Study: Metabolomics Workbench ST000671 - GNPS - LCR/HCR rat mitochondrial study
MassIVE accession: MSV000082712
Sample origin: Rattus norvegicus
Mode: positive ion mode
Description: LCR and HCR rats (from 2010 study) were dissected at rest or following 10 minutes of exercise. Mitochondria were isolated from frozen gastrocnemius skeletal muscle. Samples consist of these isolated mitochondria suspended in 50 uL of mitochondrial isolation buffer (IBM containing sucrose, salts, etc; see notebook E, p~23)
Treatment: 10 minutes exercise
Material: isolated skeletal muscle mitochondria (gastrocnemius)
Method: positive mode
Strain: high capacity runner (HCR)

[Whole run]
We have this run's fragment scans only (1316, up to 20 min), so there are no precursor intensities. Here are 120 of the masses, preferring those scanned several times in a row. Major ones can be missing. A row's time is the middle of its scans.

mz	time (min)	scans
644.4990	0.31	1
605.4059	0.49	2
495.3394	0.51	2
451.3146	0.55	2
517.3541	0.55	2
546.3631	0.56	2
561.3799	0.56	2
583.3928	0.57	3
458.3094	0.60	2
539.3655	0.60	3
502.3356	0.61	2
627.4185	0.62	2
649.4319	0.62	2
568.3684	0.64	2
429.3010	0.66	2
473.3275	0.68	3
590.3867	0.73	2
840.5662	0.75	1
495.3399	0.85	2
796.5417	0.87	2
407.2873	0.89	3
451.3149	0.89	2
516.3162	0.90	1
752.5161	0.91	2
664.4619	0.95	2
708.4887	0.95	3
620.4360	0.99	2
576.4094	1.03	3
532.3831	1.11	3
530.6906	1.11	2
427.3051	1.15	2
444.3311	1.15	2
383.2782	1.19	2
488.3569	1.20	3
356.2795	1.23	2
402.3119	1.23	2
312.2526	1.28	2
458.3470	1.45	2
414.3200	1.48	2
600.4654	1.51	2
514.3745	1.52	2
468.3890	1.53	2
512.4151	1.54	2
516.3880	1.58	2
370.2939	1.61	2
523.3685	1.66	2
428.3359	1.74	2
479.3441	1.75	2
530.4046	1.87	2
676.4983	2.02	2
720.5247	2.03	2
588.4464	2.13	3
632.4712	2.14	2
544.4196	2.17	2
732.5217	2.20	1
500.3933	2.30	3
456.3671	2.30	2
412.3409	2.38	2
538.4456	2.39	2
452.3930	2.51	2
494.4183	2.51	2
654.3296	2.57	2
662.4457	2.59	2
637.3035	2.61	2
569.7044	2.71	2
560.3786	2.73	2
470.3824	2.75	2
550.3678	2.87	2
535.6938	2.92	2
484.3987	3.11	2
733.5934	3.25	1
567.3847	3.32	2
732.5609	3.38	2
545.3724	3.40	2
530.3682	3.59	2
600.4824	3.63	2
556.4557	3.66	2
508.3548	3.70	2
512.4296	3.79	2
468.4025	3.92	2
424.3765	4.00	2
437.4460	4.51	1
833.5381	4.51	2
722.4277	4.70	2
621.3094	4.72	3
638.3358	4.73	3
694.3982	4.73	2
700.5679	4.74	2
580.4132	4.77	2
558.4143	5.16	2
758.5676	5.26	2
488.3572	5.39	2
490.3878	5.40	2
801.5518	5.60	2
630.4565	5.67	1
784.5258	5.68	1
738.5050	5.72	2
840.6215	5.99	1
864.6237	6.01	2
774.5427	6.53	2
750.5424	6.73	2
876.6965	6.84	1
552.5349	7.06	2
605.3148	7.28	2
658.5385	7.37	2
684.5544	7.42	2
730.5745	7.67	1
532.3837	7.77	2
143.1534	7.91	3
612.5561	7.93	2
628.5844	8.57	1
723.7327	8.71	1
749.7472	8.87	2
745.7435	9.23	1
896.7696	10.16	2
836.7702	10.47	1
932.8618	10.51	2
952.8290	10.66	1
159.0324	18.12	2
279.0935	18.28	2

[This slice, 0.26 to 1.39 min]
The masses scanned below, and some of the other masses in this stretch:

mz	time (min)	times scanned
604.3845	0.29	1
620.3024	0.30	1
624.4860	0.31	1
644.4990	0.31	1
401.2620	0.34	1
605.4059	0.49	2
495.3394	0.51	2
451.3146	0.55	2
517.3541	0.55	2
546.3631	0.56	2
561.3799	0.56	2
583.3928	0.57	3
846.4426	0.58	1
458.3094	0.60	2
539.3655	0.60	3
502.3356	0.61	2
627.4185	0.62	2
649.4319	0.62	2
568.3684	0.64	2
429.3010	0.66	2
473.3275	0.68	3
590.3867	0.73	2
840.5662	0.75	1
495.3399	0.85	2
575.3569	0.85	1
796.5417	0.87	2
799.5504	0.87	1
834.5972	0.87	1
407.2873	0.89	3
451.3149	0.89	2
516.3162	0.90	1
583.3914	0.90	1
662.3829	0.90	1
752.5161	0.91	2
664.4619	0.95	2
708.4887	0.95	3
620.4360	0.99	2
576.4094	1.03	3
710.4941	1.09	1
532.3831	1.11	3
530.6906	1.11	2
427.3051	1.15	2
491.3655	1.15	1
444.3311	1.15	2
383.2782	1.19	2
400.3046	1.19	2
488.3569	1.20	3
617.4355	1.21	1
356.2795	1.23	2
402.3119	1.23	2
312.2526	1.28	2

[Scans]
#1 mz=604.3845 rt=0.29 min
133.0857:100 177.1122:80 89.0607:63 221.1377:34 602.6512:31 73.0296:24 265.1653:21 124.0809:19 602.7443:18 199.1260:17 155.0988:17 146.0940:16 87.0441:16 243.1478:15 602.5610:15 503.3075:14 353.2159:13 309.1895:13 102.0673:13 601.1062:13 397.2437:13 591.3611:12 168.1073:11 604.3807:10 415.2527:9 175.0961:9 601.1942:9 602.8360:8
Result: By mass alone: 87.0441 C4H7O2+.

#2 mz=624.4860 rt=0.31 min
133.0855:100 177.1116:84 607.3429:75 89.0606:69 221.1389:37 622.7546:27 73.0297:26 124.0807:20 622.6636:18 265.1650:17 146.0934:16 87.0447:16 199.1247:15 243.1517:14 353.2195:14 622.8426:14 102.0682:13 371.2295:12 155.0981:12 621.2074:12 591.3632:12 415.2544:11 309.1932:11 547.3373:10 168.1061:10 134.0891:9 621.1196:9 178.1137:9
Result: By mass alone: 87.0447 C4H7O2+.

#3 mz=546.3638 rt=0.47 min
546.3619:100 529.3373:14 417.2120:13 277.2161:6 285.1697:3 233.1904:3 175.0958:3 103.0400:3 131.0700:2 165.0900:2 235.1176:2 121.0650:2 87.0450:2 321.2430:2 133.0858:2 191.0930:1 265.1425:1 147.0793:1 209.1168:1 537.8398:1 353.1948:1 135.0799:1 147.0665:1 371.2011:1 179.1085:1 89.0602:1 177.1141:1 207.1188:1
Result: C28H52NO9+; most likely C28H48O9 as [M+NH4]+. No structure assigned. (p = 0.96).
Possible structures for C28H48O9 [M+NH4]+ (probability): CC(C)(C)CC(C)(C)c1ccc(OCCOCCOCCOCCOCCOCCOCC(=O)O)cc1 (in silico): 19% | CCCCCCCCc1ccc(OCCOCCOCCOCCOCCOCCOCC(=O)O)cc1: 10% | not listed: 71%
Fragment ions: m/z 546.3619 C28H52NO9+ (precursor) | m/z 529.3373 C28H49O9+ loss of NH3 | m/z 417.2120 C20H33O9+ loss of C8H19N | m/z 321.2430 C20H33O3+ | m/z 285.1697 C15H25O5+ | m/z 277.2161 C18H29O2+ | m/z 265.1425 C15H21O4+ | m/z 235.1176 C10H19O6+ | m/z 233.1904 C16H25O+ | m/z 209.1168 C12H17O3+ | m/z 191.0930 C11H13NO2+• | m/z 175.0958 C8H15O4+ | m/z 165.0900 C10H13O2+ | m/z 147.0793 C10H11O+ | m/z 135.0799 C9H11O+ | m/z 133.0858 C6H13O3+ | m/z 131.0700 C6H11O3+ | m/z 121.0650 C8H9O+ | m/z 89.0602 C4H9O2+

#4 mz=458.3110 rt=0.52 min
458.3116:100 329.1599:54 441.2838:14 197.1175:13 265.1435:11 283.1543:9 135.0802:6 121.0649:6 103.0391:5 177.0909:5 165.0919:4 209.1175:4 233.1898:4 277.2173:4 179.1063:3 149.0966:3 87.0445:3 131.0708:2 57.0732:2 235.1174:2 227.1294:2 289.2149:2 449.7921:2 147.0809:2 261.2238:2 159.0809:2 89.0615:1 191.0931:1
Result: C24H44NO7+; most likely C24H40O7 as [M+NH4]+. No structure assigned. (p = 0.94).
Possible structures for C24H40O7 [M+NH4]+ (probability): CC(C)(C)CC(C)(C)c1ccc(OCCOCCOCCOCCOCC(=O)O)cc1 (in silico): 19% | CCCCCC(C)(C)c1ccc(OCCOCCOCCOCCOCC(=O)O)cc1: 10% | not listed: 71%
Fragment ions: m/z 458.3116 C24H44NO7+ (precursor) | m/z 441.2838 C24H41O7+ loss of NH3 | m/z 329.1599 C16H25O7+ loss of C8H19N | m/z 283.1543 C15H23O5+ loss of C9H21NO2 | m/z 277.2173 C18H29O2+ loss of C6H15NO5 | m/z 233.1898 C16H25O+ | m/z 209.1175 C12H17O3+ | m/z 197.1175 C11H17O3+ | m/z 179.1063 C11H15O2+ | m/z 177.0909 C11H13O2+ | m/z 149.0966 C10H13O+ | m/z 135.0802 C9H11O+ | m/z 131.0708 C6H11O3+ | m/z 121.0649 C8H9O+ | m/z 103.0391 C4H7O3+ | m/z 87.0445 C4H7O2+

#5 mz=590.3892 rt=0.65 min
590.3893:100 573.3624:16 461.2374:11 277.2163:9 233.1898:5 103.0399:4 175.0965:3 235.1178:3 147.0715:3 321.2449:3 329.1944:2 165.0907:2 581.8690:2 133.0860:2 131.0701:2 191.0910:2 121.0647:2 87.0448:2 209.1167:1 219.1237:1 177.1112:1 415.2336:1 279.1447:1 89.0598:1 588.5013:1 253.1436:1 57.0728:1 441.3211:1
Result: C30H56NO10+; most likely C30H52O10 as [M+NH4]+. No structure assigned. (p = 0.99). Likely class: Benzene and substituted derivatives.
Possible structures for C30H52O10 [M+NH4]+ (probability): CC(C)(C)CC(C)(C)c1ccc(OCCOCCOCCOCCOCCOCCOCCOCC(=O)O)cc1 (in silico): 21% | CCCCCCCCc1ccc(OCCOCCOCCOCCOCCOCCOCCOCC(=O)O)cc1: 5% | not listed: 74%
Fragment ions: m/z 590.3893 C30H56NO10+ (precursor) | m/z 573.3624 C30H53O10+ loss of NH3 | m/z 461.2374 C22H37O10+ loss of C8H19N | m/z 441.3211 C25H45O6+ loss of C5H11NO4 | m/z 415.2336 C21H35O8+ loss of C9H21NO2 | m/z 329.1944 C17H29O6+ | m/z 321.2449 C23H31N+• | m/z 279.1447 C12H23O7+ | m/z 277.2163 C18H29O2+ | m/z 253.1436 C14H21O4+ | m/z 235.1178 C10H19O6+ | m/z 233.1898 C16H25O+ | m/z 209.1167 C12H17O3+ | m/z 191.0910 C8H15O5+ | m/z 177.1112 C8H17O4+ | m/z 175.0965 C8H15O4+ | m/z 165.0907 C10H13O2+ | m/z 133.0860 C6H13O3+ | m/z 131.0701 C6H11O3+ | m/z 121.0647 C8H9O+ | m/z 89.0598 C4H9O2+ | m/z 87.0448 C4H7O2+

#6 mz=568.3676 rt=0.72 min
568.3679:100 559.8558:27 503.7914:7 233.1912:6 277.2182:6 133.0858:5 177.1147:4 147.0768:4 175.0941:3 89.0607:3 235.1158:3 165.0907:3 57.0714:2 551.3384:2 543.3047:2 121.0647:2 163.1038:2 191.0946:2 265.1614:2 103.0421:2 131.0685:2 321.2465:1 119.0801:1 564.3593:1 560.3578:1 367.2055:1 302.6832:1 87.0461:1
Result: By mass alone: 133.0858 C6H13O3+, 121.0647 C8H9O+. Possible markers: 133.0858 (polyethylene glycol unit).

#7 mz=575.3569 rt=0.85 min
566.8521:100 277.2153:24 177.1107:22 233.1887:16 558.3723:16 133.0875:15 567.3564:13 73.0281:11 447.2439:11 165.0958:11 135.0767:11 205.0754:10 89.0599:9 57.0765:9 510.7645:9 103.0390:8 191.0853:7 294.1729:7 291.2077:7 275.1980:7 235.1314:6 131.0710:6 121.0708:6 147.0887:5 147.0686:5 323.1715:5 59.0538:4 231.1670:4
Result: By mass alone: 103.0390 C4H7O3+, 89.0599 C4H9O2+, 73.0281 C3H5O2+.

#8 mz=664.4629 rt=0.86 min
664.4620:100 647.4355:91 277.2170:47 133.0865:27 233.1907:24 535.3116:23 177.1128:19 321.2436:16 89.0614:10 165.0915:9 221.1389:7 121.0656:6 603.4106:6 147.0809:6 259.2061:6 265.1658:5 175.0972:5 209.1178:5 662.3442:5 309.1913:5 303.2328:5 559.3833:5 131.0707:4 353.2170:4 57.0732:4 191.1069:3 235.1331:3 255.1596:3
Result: C34H66NO11+; most likely C34H62O11 as [M+NH4]+. No structure assigned. (p = 0.94). Likely class: Benzene and substituted derivatives.
Possible structures for C34H62O11 [M+NH4]+ (probability): Oxtoxynol-10, CC(C)(C)CC(C)(C)c1ccc(OCCOCCOCCOCCOCCOCCOCCOCCOCCOCCO)cc1: 48% | not listed: 52%
Fragment ions: m/z 664.4620 C34H66NO11+ (precursor) | m/z 647.4355 C34H63O11+ loss of NH3 | m/z 603.4106 C32H59O10+ loss of C2H7NO | m/z 559.3833 C30H55O9+ loss of C4H11NO2 | m/z 535.3116 C26H47O11+ loss of C8H19N | m/z 321.2436 C20H33O3+ | m/z 309.1913 C14H29O7+ | m/z 303.2328 C20H31O2+ | m/z 277.2170 C18H29O2+ | m/z 259.2061 C18H27O+ | m/z 233.1907 C16H25O+ | m/z 221.1389 C10H21O5+ | m/z 209.1178 C12H17O3+ | m/z 177.1128 C8H17O4+ | m/z 165.0915 C10H13O2+ | m/z 147.0809 C10H11O+ | m/z 133.0865 C6H13O3+ | m/z 131.0707 C6H11O3+ | m/z 121.0656 C8H9O+

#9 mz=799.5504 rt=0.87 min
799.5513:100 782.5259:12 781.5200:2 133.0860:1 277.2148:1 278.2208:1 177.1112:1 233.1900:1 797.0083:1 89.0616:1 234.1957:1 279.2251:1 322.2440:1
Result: Neutral losses: NH3 to 782.5259. By mass alone: 133.0860 C6H13O3+.

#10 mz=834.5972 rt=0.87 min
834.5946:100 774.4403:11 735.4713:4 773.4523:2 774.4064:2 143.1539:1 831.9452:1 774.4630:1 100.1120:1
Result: By mass alone: 143.1539 C8H19N2+, 100.1120 C6H14N+.

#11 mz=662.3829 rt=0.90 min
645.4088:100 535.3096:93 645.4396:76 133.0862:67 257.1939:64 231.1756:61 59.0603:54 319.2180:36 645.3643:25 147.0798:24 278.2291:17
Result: By mass alone: 133.0862 C6H13O3+, 59.0603 C2H7N2+. Possible markers: 133.0862 (polyethylene glycol unit).

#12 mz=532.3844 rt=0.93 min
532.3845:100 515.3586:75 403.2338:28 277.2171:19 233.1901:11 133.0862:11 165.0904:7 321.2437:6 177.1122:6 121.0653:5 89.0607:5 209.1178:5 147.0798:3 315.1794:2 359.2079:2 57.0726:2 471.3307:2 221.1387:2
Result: C28H54NO8+; most likely C28H50O8 as [M+NH4]+. No structure assigned. (p = 0.99).
Possible structures for C28H50O8 [M+NH4]+ (probability): CC(C)(C)CC(C)(C)c1ccc(OCCOCCOCCOCCOCCOCCOCCO)cc1: 59% | CCCCCC(C)(C)c1ccc(OCCOCCOCCOCCOCCOCCOCCO)cc1: 3% | not listed: 38%
Fragment ions: m/z 532.3845 C28H54NO8+ (precursor) | m/z 515.3586 C28H51O8+ loss of NH3 | m/z 403.2338 C20H35O8+ loss of C8H19N | m/z 277.2171 C18H29O2+ | m/z 233.1901 C16H25O+ | m/z 209.1178 C12H17O3+ | m/z 165.0904 C10H13O2+ | m/z 121.0653 C8H9O+

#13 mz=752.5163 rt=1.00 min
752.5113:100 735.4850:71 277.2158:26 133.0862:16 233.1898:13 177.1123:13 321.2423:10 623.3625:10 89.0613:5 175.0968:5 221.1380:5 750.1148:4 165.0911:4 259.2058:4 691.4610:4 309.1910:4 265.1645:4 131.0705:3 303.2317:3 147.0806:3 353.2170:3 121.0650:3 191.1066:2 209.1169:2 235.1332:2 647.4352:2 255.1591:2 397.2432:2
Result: C38H74NO13+; most likely C38H70O13 as [M+NH4]+. No structure assigned. (p = 0.96).
Possible structures for C38H70O13 [M+NH4]+ (probability): CC(C)(C)CC(C)(C)c1ccc(OCCOCCOCCOCCOCCOCCOCCOCCOCCOCCOCCOCCO)cc1: 48% | CCCCCCCCc1ccc(OCCOCCOCCOCCOCCOCCOCCOCCOCCOCCOCCOCCO)cc1: 7% | not listed: 45%
Fragment ions: m/z 752.5113 C38H74NO13+ (precursor) | m/z 735.4850 C38H71O13+ loss of NH3 | m/z 691.4610 C36H67O12+ loss of C2H7NO | m/z 623.3625 C30H55O13+ loss of C8H19N | m/z 353.2170 C16H33O8+ | m/z 321.2423 C20H33O3+ | m/z 309.1910 C14H29O7+ | m/z 303.2317 C20H31O2+ | m/z 277.2158 C18H29O2+ | m/z 265.1645 C12H25O6+ | m/z 259.2058 C18H27O+ | m/z 233.1898 C16H25O+ | m/z 221.1380 C10H21O5+ | m/z 177.1123 C8H17O4+ | m/z 175.0968 C8H15O4+ | m/z 165.0911 C10H13O2+ | m/z 147.0806 C10H11O+ | m/z 133.0862 C6H13O3+ | m/z 131.0705 C6H11O3+ | m/z 121.0650 C8H9O+

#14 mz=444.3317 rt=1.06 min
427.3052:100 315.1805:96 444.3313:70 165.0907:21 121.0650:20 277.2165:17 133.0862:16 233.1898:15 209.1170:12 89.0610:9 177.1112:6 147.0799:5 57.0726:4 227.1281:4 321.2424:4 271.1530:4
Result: C24H46NO6+; most likely C24H42O6 as [M+NH4]+. No structure assigned. (p = 0.98).
Possible structures for C24H42O6 [M+NH4]+ (probability): CC(C)(C)CC(C)(C)c1ccc(OCCOCCOCCOCCOCCO)cc1: 58% | CCCCCC(C)(C)c1ccc(OCCOCCOCCOCCOCCO)cc1: 5% | not listed: 37%
Fragment ions: m/z 444.3313 C24H46NO6+ (precursor) | m/z 427.3052 C24H43O6+ loss of NH3 | m/z 315.1805 C16H27O6+ loss of C8H19N | m/z 233.1898 C16H25O+ | m/z 209.1170 C12H17O3+ | m/z 165.0907 C10H13O2+ | m/z 147.0799 C10H11O+ | m/z 121.0650 C8H9O+

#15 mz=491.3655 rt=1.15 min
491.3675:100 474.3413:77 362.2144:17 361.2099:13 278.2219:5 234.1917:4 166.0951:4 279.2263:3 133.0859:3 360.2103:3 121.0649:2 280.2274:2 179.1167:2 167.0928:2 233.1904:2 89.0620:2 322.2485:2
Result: Tentative formulas, best first: C25H51N2O7+ 0.20.

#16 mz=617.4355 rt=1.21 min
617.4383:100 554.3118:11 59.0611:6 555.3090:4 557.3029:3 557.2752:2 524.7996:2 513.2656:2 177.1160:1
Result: Composition C32H61N2O9+; not identified further. This ion alone may not settle the call.

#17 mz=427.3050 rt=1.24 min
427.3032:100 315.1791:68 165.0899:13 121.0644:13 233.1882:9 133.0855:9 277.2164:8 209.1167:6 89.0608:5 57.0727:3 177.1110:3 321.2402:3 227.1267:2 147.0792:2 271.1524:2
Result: Appears at about the same time as scan 14, and together they fit one molecule, C24H42O6, as [M+NH4]+ there and [M+H]+ here. [M+H]+ of C24H42O6, probably CC(C)(C)CC(C)(C)c1ccc(OCCOCCOCCOCCOCCO)cc1. (p = 0.71). Likely class: Benzene and substituted derivatives.
Possible structures for C24H42O6 [M+H]+ (probability): CC(C)(C)CC(C)(C)c1ccc(OCCOCCOCCOCCOCCO)cc1: 71% | not listed: 29%
Fragment ions: m/z 427.3032 C24H43O6+ (precursor) | m/z 321.2402 C20H33O3+ (piece *CCOCCOCCOc1ccc(C(C)(C)CC(C)(C)C)cc1) | m/z 315.1791 C16H27O6+ (piece *c1ccc(OCCOCCOCCOCCOCCO)cc1) | m/z 277.2164 C18H29O2+ (piece *CCOCCOc1ccc(C(C)(C)CC(C)(C)C)cc1) | m/z 233.1882 C16H25O+ (piece *CCOc1ccc(C(C)(C)CC(C)(C)C)cc1) | m/z 209.1167 C12H17O3+ | m/z 165.0899 C10H13O2+ | m/z 121.0644 C8H9O+

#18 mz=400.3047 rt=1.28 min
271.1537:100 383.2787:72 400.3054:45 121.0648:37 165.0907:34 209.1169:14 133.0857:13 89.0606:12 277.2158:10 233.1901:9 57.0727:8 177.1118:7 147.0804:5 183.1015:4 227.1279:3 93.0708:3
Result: Composition C22H42NO5+; not identified further. (p = 1.00). Likely class: Benzene and substituted derivatives.
Fragment ions: m/z 400.3054 C22H42NO5+ (precursor) | m/z 383.2787 C22H39O5+ loss of NH3 | m/z 271.1537 C14H23O5+ loss of C8H19N | m/z 209.1169 C12H17O3+ | m/z 183.1015 C10H15O3+ | m/z 165.0907 C10H13O2+ | m/z 147.0804 C10H11O+ | m/z 121.0648 C8H9O+

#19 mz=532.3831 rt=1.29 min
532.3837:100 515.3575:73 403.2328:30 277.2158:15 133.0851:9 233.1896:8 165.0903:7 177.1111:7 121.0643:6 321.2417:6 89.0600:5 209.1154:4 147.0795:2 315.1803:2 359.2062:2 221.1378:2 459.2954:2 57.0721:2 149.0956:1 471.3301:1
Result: C28H54NO8+; most likely C28H50O8 as [M+NH4]+. No structure assigned. (p = 0.99). Likely class: Benzene and substituted derivatives.
Possible structures for C28H50O8 [M+NH4]+ (probability): CC(C)(C)CC(C)(C)c1ccc(OCCOCCOCCOCCOCCOCCOCCO)cc1: 59% | CCCCCC(C)(C)c1ccc(OCCOCCOCCOCCOCCOCCOCCO)cc1: 3% | not listed: 38%
Fragment ions: m/z 532.3837 C28H54NO8+ (precursor) | m/z 515.3575 C28H51O8+ loss of NH3 | m/z 403.2328 C20H35O8+ loss of C8H19N | m/z 277.2158 C18H29O2+ | m/z 233.1896 C16H25O+ | m/z 165.0903 C10H13O2+ | m/z 121.0643 C8H9O+

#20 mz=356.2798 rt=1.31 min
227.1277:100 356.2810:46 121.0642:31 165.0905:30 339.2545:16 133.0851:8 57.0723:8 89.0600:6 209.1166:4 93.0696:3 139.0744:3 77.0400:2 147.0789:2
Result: Composition C20H38NO4+; not identified further. (p = 1.00).
Fragment ions: m/z 356.2810 C20H38NO4+ (precursor) | m/z 227.1277 C12H19O4+ loss of C8H19N | m/z 165.0905 C10H13O2+ | m/z 121.0642 C8H9O+

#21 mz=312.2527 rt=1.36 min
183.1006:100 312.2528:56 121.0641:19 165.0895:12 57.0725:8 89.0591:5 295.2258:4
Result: Composition C18H34NO3+; not identified further. (p = 0.98).
Fragment ions: m/z 312.2528 C18H34NO3+ (precursor) | m/z 295.2258 C18H31O3+ loss of NH3 | m/z 183.1006 C10H15O3+ loss of C8H19N | m/z 121.0641 C8H9O+

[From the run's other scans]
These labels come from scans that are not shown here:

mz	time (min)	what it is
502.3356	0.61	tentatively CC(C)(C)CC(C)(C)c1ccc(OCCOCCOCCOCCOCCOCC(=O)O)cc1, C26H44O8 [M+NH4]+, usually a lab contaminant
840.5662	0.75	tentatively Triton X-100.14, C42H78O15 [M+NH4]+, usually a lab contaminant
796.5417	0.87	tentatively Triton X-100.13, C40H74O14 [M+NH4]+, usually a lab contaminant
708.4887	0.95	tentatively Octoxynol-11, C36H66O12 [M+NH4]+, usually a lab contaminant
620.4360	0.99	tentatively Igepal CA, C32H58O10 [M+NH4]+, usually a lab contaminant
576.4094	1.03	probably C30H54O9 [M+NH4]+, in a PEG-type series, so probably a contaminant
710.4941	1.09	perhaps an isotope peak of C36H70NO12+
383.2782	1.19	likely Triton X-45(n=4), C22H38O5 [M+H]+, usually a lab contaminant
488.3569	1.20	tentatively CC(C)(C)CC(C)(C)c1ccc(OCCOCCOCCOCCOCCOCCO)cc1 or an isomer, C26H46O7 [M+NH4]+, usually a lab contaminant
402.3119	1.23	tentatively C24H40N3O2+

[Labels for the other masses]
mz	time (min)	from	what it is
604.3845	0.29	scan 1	not assigned
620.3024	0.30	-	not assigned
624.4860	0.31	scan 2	not assigned
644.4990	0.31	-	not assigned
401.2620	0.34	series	probably a PEG-type polymer or detergent, in a series with steps of C2H4O
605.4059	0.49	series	probably a PEG-type polymer or detergent, in a series with steps of C2H4O
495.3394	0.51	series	probably a PEG-type polymer or detergent, in a series with steps of C2H4O
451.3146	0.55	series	probably a PEG-type polymer or detergent, in a series with steps of C2H4O
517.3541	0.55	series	probably a PEG-type polymer or detergent, in a series with steps of C2H4O
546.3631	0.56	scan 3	probably C28H48O9 [M+NH4]+, in a PEG-type series, so probably a contaminant
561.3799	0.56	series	probably a PEG-type polymer or detergent, in a series with steps of C2H4O
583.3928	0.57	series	probably a PEG-type polymer or detergent, in a series with steps of C2H4O
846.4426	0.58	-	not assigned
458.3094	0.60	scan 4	probably C24H40O7 [M+NH4]+, in a PEG-type series, so probably a contaminant
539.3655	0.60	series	probably a PEG-type polymer or detergent, in a series with steps of C2H4O
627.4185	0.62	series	probably a PEG-type polymer or detergent, in a series with steps of C2H4O
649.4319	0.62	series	probably a PEG-type polymer or detergent, in a series with steps of C2H4O
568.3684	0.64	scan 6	not assigned
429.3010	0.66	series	probably a PEG-type polymer or detergent, in a series with steps of C2H4O
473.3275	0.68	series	probably a PEG-type polymer or detergent, in a series with steps of C2H4O
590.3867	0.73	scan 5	probably C30H52O10 [M+NH4]+
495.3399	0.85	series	probably a PEG-type polymer or detergent, in a series with steps of C2H4O
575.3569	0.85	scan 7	not assigned
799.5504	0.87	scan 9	not assigned
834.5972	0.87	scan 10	not assigned
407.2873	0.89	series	probably a PEG-type polymer or detergent, in a series with steps of C2H4O
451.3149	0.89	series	probably a PEG-type polymer or detergent, in a series with steps of C2H4O
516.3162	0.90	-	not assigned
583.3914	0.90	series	probably a PEG-type polymer or detergent, in a series with steps of C2H4O
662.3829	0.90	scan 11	not assigned
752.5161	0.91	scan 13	probably C38H70O13 [M+NH4]+, in a PEG-type series, so probably a contaminant
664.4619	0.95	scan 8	probably C34H62O11 [M+NH4]+, in a PEG-type series, so probably a contaminant
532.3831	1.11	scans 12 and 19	probably C28H50O8 [M+NH4]+, in a PEG-type series, so probably a contaminant
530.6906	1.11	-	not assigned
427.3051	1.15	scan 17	likely CC(C)(C)CC(C)(C)c1ccc(OCCOCCOCCOCCOCCO)cc1, C24H42O6 [M+H]+, usually a lab contaminant
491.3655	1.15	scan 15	not assigned
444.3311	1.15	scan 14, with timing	probably [M+NH4]+ of the molecule that gives 427.3051 (likely CC(C)(C)CC(C)(C)c1ccc(OCCOCCOCCOCCOCCO)cc1), usually a lab contaminant
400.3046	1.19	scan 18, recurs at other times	C22H42NO5+ (perhaps background, or a peak's tail)
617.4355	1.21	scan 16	probably C32H61N2O9+
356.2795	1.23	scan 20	C20H38NO4+
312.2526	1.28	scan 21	C18H34NO3+

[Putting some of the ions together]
- At 1.15 min, 2 masses probably come from one molecule, likely CC(C)(C)CC(C)(C)c1ccc(OCCOCCOCCOCCOCCO)cc1 (C24H42O6), usually a lab contaminant: 427.3051 [M+H]+ and 444.3311 [M+NH4]+.